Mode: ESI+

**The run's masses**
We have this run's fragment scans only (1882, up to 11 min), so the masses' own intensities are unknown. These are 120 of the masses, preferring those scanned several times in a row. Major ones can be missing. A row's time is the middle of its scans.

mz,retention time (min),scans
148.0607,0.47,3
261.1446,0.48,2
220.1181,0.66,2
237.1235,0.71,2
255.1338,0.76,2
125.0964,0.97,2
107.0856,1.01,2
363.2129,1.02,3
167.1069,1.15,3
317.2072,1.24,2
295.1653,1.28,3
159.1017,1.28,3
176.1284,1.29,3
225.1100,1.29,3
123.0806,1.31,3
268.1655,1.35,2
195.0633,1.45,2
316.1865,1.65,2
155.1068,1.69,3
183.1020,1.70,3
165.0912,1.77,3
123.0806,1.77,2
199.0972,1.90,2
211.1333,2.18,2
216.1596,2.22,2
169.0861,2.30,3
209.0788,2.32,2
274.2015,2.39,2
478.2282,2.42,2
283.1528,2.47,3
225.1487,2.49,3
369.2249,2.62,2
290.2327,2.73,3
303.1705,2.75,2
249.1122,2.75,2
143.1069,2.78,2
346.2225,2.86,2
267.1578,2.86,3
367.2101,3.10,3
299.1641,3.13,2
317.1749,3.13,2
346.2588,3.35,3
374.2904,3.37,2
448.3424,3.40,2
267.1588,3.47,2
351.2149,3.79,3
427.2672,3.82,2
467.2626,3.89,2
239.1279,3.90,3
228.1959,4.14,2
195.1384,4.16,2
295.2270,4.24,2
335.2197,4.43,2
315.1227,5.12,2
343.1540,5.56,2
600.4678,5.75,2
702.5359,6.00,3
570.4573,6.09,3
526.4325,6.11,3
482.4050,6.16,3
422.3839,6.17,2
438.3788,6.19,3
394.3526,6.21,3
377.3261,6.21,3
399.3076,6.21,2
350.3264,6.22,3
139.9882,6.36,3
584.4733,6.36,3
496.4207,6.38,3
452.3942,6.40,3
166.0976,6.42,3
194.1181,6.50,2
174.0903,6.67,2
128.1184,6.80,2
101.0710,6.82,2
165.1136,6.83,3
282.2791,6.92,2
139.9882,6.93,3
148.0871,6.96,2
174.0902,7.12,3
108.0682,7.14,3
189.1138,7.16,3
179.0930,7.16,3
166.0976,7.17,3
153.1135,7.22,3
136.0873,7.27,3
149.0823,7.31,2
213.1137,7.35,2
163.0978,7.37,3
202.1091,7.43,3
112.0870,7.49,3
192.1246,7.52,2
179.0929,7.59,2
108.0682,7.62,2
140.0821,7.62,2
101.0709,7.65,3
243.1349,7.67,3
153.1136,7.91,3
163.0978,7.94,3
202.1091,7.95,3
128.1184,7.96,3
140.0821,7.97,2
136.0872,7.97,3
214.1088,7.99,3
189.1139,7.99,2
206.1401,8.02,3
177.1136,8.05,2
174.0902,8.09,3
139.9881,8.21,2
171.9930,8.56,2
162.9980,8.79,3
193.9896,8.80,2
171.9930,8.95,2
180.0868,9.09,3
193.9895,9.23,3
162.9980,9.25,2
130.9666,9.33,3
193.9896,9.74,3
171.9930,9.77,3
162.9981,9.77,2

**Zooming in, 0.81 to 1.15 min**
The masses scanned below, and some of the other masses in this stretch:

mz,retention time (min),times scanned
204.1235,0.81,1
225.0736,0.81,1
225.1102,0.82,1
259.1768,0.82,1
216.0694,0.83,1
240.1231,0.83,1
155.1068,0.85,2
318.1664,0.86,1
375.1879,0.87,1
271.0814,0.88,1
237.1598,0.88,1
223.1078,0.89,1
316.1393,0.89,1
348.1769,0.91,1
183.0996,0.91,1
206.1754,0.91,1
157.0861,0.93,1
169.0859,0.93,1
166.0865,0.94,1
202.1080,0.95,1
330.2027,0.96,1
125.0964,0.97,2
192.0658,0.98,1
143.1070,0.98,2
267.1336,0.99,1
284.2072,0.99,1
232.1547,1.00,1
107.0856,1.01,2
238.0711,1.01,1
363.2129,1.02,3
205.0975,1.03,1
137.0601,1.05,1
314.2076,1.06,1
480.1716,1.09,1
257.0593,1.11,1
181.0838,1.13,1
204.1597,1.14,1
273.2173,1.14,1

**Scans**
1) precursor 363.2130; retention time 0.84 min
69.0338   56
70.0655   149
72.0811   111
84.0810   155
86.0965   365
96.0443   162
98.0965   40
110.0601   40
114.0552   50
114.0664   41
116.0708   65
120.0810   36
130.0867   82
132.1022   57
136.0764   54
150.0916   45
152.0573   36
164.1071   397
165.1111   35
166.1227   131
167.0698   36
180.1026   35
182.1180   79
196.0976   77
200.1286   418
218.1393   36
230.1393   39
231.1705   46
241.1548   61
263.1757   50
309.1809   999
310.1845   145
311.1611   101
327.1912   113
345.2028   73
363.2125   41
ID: Ion C16H31N2O7+, likely [M+H]+ of C16H30N2O7; structure open.
Peak formulas, by exact mass: m/z 363.2125 C16H31N2O7+ precursor | m/z 345.2028 C16H29N2O6+ loss of H2O | m/z 327.1912 C16H27N2O5+ loss of 2 H2O | m/z 311.1611 C15H23N2O5+ | m/z 309.1809 C16H25N2O4+ loss of 3 H2O | m/z 263.1757 C15H23N2O2+ | m/z 241.1548 C12H21N2O3+ | m/z 231.1705 C11H23N2O3+ | m/z 200.1286 C10H18NO3+ | m/z 196.0976 C10H14NO3+ | m/z 182.1180 C10H16NO2+ | m/z 166.1227 C10H16NO+ | m/z 164.1071 C10H14NO+ | m/z 150.0916 C9H12NO+ | m/z 136.0764 C8H10NO+ | m/z 132.1022 C6H14NO2+ | m/z 130.0867 C6H12NO2+ | m/z 116.0708 C5H10NO2+ | m/z 114.0552 C5H8NO2+ | m/z 110.0601 C6H8NO+ | m/z 98.0965 C6H12N+ | m/z 96.0443 C5H6NO+ | m/z 86.0965 C5H12N+ | m/z 84.0810 C5H10N+ | m/z 72.0811 C4H10N+ | m/z 70.0655 C4H8N+ | m/z 69.0338 C4H5O+

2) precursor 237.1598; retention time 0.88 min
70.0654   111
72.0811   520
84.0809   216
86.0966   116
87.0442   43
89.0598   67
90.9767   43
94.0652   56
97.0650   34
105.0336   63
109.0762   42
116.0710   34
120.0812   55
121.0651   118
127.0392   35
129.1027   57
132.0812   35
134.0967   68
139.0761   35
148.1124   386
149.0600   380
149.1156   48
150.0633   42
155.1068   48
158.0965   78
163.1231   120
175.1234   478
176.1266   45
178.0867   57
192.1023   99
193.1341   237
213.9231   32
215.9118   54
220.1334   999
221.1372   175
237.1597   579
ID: Ion C13H21N2O2+, likely [M+H]+ of C13H20N2O2; structure open.
Peak formulas, by exact mass: m/z 237.1597 C13H21N2O2+ precursor | m/z 220.1334 C13H18NO2+ loss of NH3 | m/z 193.1341 C11H17N2O+ loss of C2H4O | m/z 192.1023 C11H14NO2+ loss of C2H7N | m/z 178.0867 C10H12NO2+ loss of C3H9N | m/z 175.1234 C11H15N2+ loss of C2H6O2 | m/z 163.1231 C10H15N2+ loss of C3H6O2 | m/z 158.0965 C11H12N+ | m/z 155.1068 C9H15O2+ loss of C4H6N2 | m/z 149.0600 C9H9O2+ loss of C4H12N2 | m/z 148.1124 C10H14N+ loss of C3H7NO2 | m/z 134.0967 C9H12N+ | m/z 129.1027 C6H13N2O+ | m/z 121.0651 C8H9O+ | m/z 120.0812 C8H10N+ | m/z 109.0762 C6H9N2+ | m/z 105.0336 C7H5O+ | m/z 94.0652 C6H8N+ | m/z 87.0442 C4H7O2+ | m/z 86.0966 C5H12N+ | m/z 84.0809 C5H10N+ | m/z 72.0811 C4H10N+ | m/z 70.0654 C4H8N+
Possible structures for C13H20N2O2 [M+H]+ (probability): N-(4-aminobutyl)-3-(4-hydroxyphenyl)propanimidic acid, NCCCCNC(=O)CCc1ccc(O)cc1, p=7% | N-(4-aminobutyl)-3-(2-hydroxyphenyl)propanamide, NCCCCNC(=O)CCc1ccccc1O, p=6% | NCCCCNC(=O)CCc1cccc(O)c1 (in silico), p=3% | other, p=84%

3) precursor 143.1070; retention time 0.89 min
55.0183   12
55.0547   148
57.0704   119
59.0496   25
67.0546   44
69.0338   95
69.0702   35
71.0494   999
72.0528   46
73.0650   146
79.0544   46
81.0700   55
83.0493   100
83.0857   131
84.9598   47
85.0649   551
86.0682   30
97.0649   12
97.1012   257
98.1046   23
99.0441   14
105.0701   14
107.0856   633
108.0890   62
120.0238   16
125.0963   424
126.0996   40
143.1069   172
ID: Composition C8H15O2+; not identified further.
Peak formulas, by exact mass: m/z 143.1069 C8H15O2+ precursor | m/z 125.0963 C8H13O+ loss of H2O | m/z 107.0856 C8H11+ loss of 2 H2O | m/z 97.1012 C7H13+ loss of CH2O2 | m/z 85.0649 C5H9O+ loss of C3H6O | m/z 83.0857 C6H11+ loss of C2H4O2 | m/z 83.0493 C5H7O+ loss of C3H8O | m/z 81.0700 C6H9+ loss of C2H6O2 | m/z 79.0544 C6H7+ | m/z 73.0650 C4H9O+ loss of C4H6O | m/z 71.0494 C4H7O+ loss of C4H8O | m/z 69.0338 C4H5O+ loss of C4H10O | m/z 67.0546 C5H7+ loss of C3H8O2 | m/z 57.0704 C4H9+ loss of C4H6O2 | m/z 55.0547 C4H7+ loss of C4H8O2

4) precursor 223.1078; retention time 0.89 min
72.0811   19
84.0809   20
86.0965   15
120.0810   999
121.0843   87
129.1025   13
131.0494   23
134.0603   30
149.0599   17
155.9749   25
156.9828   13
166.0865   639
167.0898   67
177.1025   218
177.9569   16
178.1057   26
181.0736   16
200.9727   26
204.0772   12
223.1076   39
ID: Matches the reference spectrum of Glycyl-L-phenylalanine. Formula C11H14N2O3, ion [M+H]+, structure NCC(=O)NC(Cc1ccccc1)C(=O)O.
Peak formulas, by exact mass: m/z 223.1076 C11H15N2O3+ precursor | m/z 177.1025 C10H13N2O+ loss of CH2O2 | m/z 166.0865 C9H12NO2+ loss of C2H3NO | m/z 149.0599 C9H9O2+ loss of C2H6N2O | m/z 131.0494 C9H7O+ loss of C2H8N2O2 | m/z 120.0810 C8H10N+ phenylalanine immonium

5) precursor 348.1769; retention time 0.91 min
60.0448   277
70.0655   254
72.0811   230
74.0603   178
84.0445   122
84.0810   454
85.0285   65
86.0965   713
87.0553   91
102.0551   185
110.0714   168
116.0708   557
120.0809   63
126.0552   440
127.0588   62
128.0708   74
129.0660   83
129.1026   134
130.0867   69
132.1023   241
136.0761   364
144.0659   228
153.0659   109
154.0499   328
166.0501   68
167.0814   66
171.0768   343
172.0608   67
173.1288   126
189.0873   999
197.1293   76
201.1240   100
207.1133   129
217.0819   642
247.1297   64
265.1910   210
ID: Ion C14H26N3O7+, likely [M+H]+ of C14H25N3O7; structure open.
Peak formulas, by exact mass: m/z 247.1297 C10H19N2O5+ | m/z 217.0819 C8H13N2O5+ | m/z 207.1133 C11H15N2O2+ | m/z 201.1240 C9H17N2O3+ | m/z 197.1293 C10H17N2O2+ | m/z 189.0873 C7H13N2O4+ | m/z 173.1288 C8H17N2O2+ | m/z 172.0608 C7H10NO4+ | m/z 171.0768 C7H11N2O3+ | m/z 167.0814 C8H11N2O2+ | m/z 166.0501 C8H8NO3+ | m/z 154.0499 C7H8NO3+ | m/z 153.0659 C7H9N2O2+ | m/z 144.0659 C6H10NO3+ | m/z 136.0761 C8H10NO+ | m/z 132.1023 C6H14NO2+ | m/z 130.0867 C6H12NO2+ | m/z 129.1026 C6H13N2O+ | m/z 129.0660 C5H9N2O2+ | m/z 128.0708 C6H10NO2+ | m/z 126.0552 C6H8NO2+ | m/z 120.0809 C8H10N+ | m/z 116.0708 C5H10NO2+ | m/z 110.0714 C5H8N3+ | m/z 102.0551 C4H8NO2+ | m/z 87.0553 C3H7N2O+ | m/z 86.0965 C5H12N+ | m/z 85.0285 C4H5O2+ | m/z 84.0810 C5H10N+ | m/z 84.0445 C4H6NO+ | m/z 74.0603 C3H8NO+ | m/z 72.0811 C4H10N+ | m/z 70.0655 C4H8N+ | m/z 60.0448 C2H6NO+

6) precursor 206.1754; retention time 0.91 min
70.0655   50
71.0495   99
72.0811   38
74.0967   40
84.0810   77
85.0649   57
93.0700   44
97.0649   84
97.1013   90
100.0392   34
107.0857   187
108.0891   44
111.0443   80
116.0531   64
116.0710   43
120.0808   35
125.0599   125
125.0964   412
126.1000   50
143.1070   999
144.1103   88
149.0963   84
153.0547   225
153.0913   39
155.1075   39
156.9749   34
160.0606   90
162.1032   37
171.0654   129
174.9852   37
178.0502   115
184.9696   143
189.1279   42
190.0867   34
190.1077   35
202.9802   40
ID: Ion C10H24NO3+, likely [M+NH4]+ of C10H20O3; structure open.
Peak formulas, by exact mass: m/z 143.1070 C8H15O2+ | m/z 125.0964 C8H13O+ | m/z 107.0857 C8H11+ | m/z 97.1013 C7H13+ | m/z 97.0649 C6H9O+ | m/z 93.0700 C7H9+ | m/z 85.0649 C5H9O+ | m/z 71.0495 C4H7O+

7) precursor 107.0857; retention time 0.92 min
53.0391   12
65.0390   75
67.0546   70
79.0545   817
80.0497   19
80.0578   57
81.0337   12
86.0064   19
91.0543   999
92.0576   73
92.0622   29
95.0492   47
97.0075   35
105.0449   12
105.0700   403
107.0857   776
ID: Composition C8H11+; not identified further.
Peak formulas, by exact mass: m/z 107.0857 C8H11+ precursor | m/z 91.0543 C7H7+ loss of CH4 | m/z 79.0545 C6H7+ loss of C2H4 | m/z 67.0546 C5H7+ loss of C3H4 | m/z 65.0390 C5H5+ loss of C3H6

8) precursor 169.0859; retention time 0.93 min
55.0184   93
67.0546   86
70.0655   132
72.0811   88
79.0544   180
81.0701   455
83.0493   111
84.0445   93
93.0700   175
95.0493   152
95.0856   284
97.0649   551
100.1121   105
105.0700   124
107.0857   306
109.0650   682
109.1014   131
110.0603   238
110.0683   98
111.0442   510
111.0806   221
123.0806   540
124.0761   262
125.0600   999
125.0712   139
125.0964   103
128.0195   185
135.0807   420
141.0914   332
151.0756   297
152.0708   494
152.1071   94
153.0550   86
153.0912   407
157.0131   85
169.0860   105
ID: Level 4: C9H13O3+.
Peak formulas, by exact mass: m/z 169.0860 C9H13O3+ precursor | m/z 153.0550 C8H9O3+ loss of CH4 | m/z 151.0756 C9H11O2+ loss of H2O | m/z 141.0914 C8H13O2+ loss of CO | m/z 125.0964 C8H13O+ loss of CO2 | m/z 125.0600 C7H9O2+ loss of C2H4O | m/z 123.0806 C8H11O+ loss of CH2O2 | m/z 111.0806 C7H11O+ loss of C2H2O2 | m/z 111.0442 C6H7O2+ loss of C3H6O | m/z 109.0650 C7H9O+ loss of C2H4O2 | m/z 107.0857 C8H11+ loss of CH2O3 | m/z 105.0700 C8H9+ loss of CH2O2 + H2O | m/z 97.0649 C6H9O+ loss of C3H4O2 | m/z 95.0856 C7H11+ loss of C2H2O3 | m/z 95.0493 C6H7O+ loss of C3H6O2 | m/z 93.0700 C7H9+ loss of C2H4O3 | m/z 83.0493 C5H7O+ loss of C4H6O2 | m/z 81.0701 C6H9+ loss of C3H4O3 | m/z 79.0544 C6H7+ loss of C3H6O3 | m/z 67.0546 C5H7+ | m/z 55.0184 C3H3O+

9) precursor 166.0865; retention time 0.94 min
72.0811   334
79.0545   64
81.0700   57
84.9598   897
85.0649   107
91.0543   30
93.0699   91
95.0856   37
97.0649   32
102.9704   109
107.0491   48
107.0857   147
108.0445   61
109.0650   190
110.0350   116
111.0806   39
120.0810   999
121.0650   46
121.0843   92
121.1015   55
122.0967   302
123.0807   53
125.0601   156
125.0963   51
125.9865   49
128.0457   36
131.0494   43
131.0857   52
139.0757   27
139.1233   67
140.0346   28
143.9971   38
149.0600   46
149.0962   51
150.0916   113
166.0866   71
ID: Composition C9H12NO2+; not identified further. May be an in-source fragment.
Peak formulas, by exact mass: m/z 166.0866 C9H12NO2+ precursor | m/z 149.0600 C9H9O2+ loss of NH3 | m/z 131.0494 C9H7O+ loss of H2O + NH3 | m/z 125.0601 C7H9O2+ loss of C2H3N | m/z 123.0807 C8H11O+ loss of HNCO | m/z 122.0967 C8H12N+ loss of CO2 | m/z 121.0650 C8H9O+ loss of CH3NO | m/z 120.0810 C8H10N+ loss of CH2O2 | m/z 109.0650 C7H9O+ loss of C2H3NO | m/z 108.0445 C6H6NO+ loss of C3H6O | m/z 107.0857 C8H11+ loss of CHNO2 | m/z 107.0491 C7H7O+ loss of C2H5NO | m/z 93.0699 C7H9+ loss of C2H3NO2 | m/z 85.0649 C5H9O+ loss of C4H3NO | m/z 81.0700 C6H9+ loss of C3H3NO2 | m/z 79.0545 C6H7+ loss of C3H5NO2

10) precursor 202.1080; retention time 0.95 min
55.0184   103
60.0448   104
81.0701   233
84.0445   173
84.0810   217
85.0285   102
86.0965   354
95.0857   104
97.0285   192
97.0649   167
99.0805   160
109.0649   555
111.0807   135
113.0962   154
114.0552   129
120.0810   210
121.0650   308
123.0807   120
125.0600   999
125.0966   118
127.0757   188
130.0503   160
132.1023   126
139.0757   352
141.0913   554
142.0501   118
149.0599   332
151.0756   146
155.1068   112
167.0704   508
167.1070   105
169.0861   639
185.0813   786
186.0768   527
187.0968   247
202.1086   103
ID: Composition C9H16NO4+; not identified further.
Peak formulas, by exact mass: m/z 202.1086 C9H16NO4+ precursor | m/z 186.0768 C8H12NO4+ loss of CH4 | m/z 185.0813 C9H13O4+ loss of NH3 | m/z 167.0704 C9H11O3+ loss of H2O + NH3 | m/z 149.0599 C9H9O2+ loss of 2 H2O + NH3 | m/z 141.0913 C8H13O2+ loss of CH3NO2 | m/z 139.0757 C8H11O2+ loss of CH5NO2 | m/z 127.0757 C7H11O2+ loss of C2H5NO2 | m/z 125.0966 C8H13O+ loss of CH3NO3 | m/z 125.0600 C7H9O2+ loss of C2H7NO2 | m/z 123.0807 C8H11O+ loss of CH5NO3 | m/z 121.0650 C8H9O+ | m/z 113.0962 C7H13O+ loss of C2H3NO3 | m/z 111.0807 C7H11O+ loss of C2H5NO3 | m/z 109.0649 C7H9O+ loss of C2H7NO3 | m/z 99.0805 C6H11O+ | m/z 97.0649 C6H9O+ | m/z 97.0285 C5H5O2+ | m/z 95.0857 C7H11+ | m/z 85.0285 C4H5O2+ | m/z 81.0701 C6H9+ | m/z 55.0184 C3H3O+

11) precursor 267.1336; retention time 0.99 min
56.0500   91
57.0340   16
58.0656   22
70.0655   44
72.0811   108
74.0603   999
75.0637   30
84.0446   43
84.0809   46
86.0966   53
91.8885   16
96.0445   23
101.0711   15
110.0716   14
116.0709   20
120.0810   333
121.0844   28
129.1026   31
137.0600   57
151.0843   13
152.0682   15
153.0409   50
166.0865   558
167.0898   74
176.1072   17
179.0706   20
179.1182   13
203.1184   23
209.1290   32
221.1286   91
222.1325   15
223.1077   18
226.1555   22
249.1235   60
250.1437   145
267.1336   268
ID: Putatively H-Thr-Phe-OH (C13H18N2O4, [M+H]+): CC(O)C(N)C(=O)NC(Cc1ccccc1)C(=O)O.
Peak formulas, by exact mass: m/z 267.1336 C13H19N2O4+ precursor | m/z 249.1235 C13H17N2O3+ loss of H2O | m/z 223.1077 C11H15N2O3+ loss of C2H4O | m/z 221.1286 C12H17N2O2+ loss of CH2O2 | m/z 203.1184 C12H15N2O+ loss of CH2O2 + H2O | m/z 179.1182 C10H15N2O+ loss of C3H4O3 | m/z 179.0706 C10H11O3+ loss of C3H8N2O | m/z 166.0865 C9H12NO2+ | m/z 137.0600 C8H9O2+ | m/z 129.1026 C6H13N2O+ | m/z 120.0810 C8H10N+ phenylalanine immonium | m/z 116.0709 C5H10NO2+ | m/z 101.0711 C4H9N2O+ | m/z 96.0445 C5H6NO+ | m/z 86.0966 C5H12N+ | m/z 84.0809 C5H10N+ | m/z 84.0446 C4H6NO+ | m/z 74.0603 C3H8NO+ | m/z 72.0811 C4H10N+ | m/z 70.0655 C4H8N+ | m/z 58.0656 C3H8N+ | m/z 57.0340 C3H5O+ | m/z 56.0500 C3H6N+

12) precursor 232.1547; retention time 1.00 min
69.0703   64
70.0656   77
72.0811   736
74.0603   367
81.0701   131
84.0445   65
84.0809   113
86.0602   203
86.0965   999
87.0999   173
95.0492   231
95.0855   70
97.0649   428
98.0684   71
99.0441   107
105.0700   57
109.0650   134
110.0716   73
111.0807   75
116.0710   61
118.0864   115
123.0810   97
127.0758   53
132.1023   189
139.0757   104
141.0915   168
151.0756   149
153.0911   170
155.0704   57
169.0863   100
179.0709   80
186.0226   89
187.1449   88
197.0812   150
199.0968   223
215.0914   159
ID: Composition C11H22NO4+; not identified further.
Peak formulas, by exact mass: m/z 169.0863 C9H13O3+ | m/z 155.0704 C8H11O3+ | m/z 153.0911 C9H13O2+ | m/z 151.0756 C9H11O2+ | m/z 141.0915 C8H13O2+ loss of C3H9NO2 | m/z 139.0757 C8H11O2+ | m/z 132.1023 C6H14NO2+ | m/z 127.0758 C7H11O2+ | m/z 123.0810 C8H11O+ | m/z 118.0864 C5H12NO2+ | m/z 116.0710 C5H10NO2+ | m/z 111.0807 C7H11O+ | m/z 109.0650 C7H9O+ | m/z 105.0700 C8H9+ | m/z 99.0441 C5H7O2+ | m/z 97.0649 C6H9O+ | m/z 95.0855 C7H11+ | m/z 95.0492 C6H7O+ | m/z 86.0965 C5H12N+ | m/z 86.0602 C4H8NO+ | m/z 84.0809 C5H10N+ | m/z 84.0445 C4H6NO+ | m/z 81.0701 C6H9+ | m/z 74.0603 C3H8NO+ | m/z 72.0811 C4H10N+ | m/z 70.0656 C4H8N+ | m/z 69.0703 C5H9+

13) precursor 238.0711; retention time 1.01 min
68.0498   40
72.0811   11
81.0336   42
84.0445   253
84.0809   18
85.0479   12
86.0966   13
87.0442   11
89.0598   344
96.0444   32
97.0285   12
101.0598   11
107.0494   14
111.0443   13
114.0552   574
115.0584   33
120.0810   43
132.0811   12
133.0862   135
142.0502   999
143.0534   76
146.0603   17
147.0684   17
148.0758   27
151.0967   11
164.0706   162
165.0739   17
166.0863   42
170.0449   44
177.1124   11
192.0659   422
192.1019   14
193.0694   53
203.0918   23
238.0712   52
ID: Composition C11H12NO5+; not identified further. Class: Carboxylic acids and derivatives.
Peak formulas, by exact mass: m/z 238.0712 C11H12NO5+ precursor | m/z 192.0659 C10H10NO3+ loss of CH2O2 | m/z 170.0449 C7H8NO4+ loss of C4H4O | m/z 166.0863 C9H12NO2+ loss of C2O3 | m/z 164.0706 C9H10NO2+ loss of C2H2O3 | m/z 142.0502 C6H8NO3+ loss of C5H4O2 | m/z 120.0810 C8H10N+ | m/z 114.0552 C5H8NO2+ | m/z 84.0445 C4H6NO+ | m/z 81.0336 C5H5O+

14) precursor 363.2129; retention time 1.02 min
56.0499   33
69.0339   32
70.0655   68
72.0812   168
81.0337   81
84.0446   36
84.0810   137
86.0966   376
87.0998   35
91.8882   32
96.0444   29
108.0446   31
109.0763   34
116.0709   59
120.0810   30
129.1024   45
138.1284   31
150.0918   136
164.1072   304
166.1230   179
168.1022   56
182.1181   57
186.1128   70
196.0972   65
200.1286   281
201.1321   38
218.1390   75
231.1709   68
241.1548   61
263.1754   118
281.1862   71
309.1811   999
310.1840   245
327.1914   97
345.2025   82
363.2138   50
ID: Ion C16H31N2O7+, likely [M+H]+ of C16H30N2O7; structure open.
Peak formulas, by exact mass: m/z 363.2138 C16H31N2O7+ precursor | m/z 345.2025 C16H29N2O6+ loss of H2O | m/z 327.1914 C16H27N2O5+ loss of 2 H2O | m/z 309.1811 C16H25N2O4+ loss of 3 H2O | m/z 281.1862 C15H25N2O3+ | m/z 263.1754 C15H23N2O2+ | m/z 241.1548 C12H21N2O3+ | m/z 231.1709 C11H23N2O3+ | m/z 218.1390 C10H20NO4+ | m/z 200.1286 C10H18NO3+ | m/z 196.0972 C10H14NO3+ | m/z 186.1128 C9H16NO3+ | m/z 182.1181 C10H16NO2+ | m/z 168.1022 C9H14NO2+ | m/z 166.1230 C10H16NO+ | m/z 164.1072 C10H14NO+ | m/z 150.0918 C9H12NO+ | m/z 129.1024 C6H13N2O+ | m/z 116.0709 C5H10NO2+ | m/z 86.0966 C5H12N+ | m/z 84.0810 C5H10N+ | m/z 81.0337 C5H5O+ | m/z 72.0812 C4H10N+ | m/z 70.0655 C4H8N+

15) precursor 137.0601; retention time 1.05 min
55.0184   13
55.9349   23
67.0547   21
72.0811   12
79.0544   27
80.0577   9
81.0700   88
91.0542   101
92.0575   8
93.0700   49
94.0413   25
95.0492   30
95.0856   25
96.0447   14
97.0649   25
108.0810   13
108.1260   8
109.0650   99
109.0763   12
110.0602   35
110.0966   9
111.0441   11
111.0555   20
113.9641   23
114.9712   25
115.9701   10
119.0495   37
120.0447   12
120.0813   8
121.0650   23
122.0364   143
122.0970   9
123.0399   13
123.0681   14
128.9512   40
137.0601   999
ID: Composition C8H9O2+; not identified further. May be an in-source fragment.
Peak formulas, by exact mass: m/z 137.0601 C8H9O2+ precursor | m/z 122.0364 C7H6O2+• | m/z 119.0495 C8H7O+ loss of H2O | m/z 111.0441 C6H7O2+ loss of C2H2 | m/z 109.0650 C7H9O+ loss of CO | m/z 95.0492 C6H7O+ loss of C2H2O | m/z 94.0413 C6H6O+• | m/z 93.0700 C7H9+ loss of CO2 | m/z 91.0542 C7H7+ loss of CH2O2 | m/z 81.0700 C6H9+ loss of C2O2 | m/z 79.0544 C6H7+ loss of C2H2O2 | m/z 67.0547 C5H7+ loss of C3H2O2 | m/z 55.0184 C3H3O+ loss of C5H6O

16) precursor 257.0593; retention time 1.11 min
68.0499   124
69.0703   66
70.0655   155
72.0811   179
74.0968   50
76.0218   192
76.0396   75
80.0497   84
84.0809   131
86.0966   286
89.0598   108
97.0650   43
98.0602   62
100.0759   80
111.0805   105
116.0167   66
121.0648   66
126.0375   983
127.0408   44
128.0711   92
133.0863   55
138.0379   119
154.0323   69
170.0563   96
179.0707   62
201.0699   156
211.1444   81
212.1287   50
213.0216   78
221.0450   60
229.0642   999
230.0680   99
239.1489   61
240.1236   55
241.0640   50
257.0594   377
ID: Precursor loses CO to 229.0642. Candidate ion formulas, none certain: C10H13N2O4S+ 0.80. The first would be C10H12N2O4S as [M+H]+. If C10H13N2O4S+: assigned product ions: 229.0642 C9H13N2O3S+, 213.0216 C9H9O4S+, 201.0699 C8H13N2O2S+, 179.0707 C10H11O3+, 154.0323 C7H8NOS+, 138.0379 C7H8NS+, 128.0711 C6H10NO2+, 126.0375 C6H8NS+, 121.0648 C8H9O+, 116.0167 C4H6NOS+, 111.0805 C7H11O+, 100.0759 C5H10NO+, 98.0602 C5H8NO+, 97.0650 C6H9O+, 89.0598 C4H9O2+, 84.0809 C5H10N+, 80.0497 C5H6N+, 76.0396 C2H6NO2+, 76.0218 C2H6NS+, 72.0811 C4H10N+, 70.0655 C4H8N+, 69.0703 C5H9+, 68.0499 C4H6N+.

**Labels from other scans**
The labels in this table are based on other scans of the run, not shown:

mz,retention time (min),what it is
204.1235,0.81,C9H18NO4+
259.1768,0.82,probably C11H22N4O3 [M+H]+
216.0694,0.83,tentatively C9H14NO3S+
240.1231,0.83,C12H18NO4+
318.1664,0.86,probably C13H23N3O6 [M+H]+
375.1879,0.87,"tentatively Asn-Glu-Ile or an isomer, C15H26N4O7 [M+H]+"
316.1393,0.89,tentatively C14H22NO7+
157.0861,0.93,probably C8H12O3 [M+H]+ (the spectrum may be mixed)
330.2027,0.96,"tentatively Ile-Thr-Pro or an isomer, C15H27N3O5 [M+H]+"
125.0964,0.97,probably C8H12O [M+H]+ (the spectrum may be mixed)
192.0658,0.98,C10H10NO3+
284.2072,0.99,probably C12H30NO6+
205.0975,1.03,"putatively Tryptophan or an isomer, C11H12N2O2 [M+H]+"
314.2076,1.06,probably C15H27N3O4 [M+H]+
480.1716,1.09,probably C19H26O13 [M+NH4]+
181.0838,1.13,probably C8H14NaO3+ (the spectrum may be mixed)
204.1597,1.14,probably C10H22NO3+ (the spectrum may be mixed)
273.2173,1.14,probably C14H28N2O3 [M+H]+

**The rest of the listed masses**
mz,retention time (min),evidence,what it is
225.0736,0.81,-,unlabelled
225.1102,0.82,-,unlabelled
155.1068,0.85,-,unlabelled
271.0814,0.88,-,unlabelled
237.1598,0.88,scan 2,probably C13H20N2O2 [M+H]+
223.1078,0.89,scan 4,"putatively Glycyl-L-phenylalanine, C11H14N2O3 [M+H]+"
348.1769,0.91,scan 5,probably C14H25N3O7 [M+H]+
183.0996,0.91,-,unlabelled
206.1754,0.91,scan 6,probably C10H20O3 [M+NH4]+
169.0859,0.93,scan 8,C9H13O3+
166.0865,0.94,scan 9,C9H12NO2+
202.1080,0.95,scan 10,C9H16NO4+
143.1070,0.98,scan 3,C8H15O2+
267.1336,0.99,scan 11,"putatively H-Thr-Phe-OH, C13H18N2O4 [M+H]+"
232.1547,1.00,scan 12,C11H22NO4+
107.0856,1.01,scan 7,C8H11+
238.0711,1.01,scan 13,C11H12NO5+
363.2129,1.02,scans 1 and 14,probably C16H30N2O7 [M+H]+
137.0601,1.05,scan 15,C8H9O2+
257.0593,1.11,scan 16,unlabelled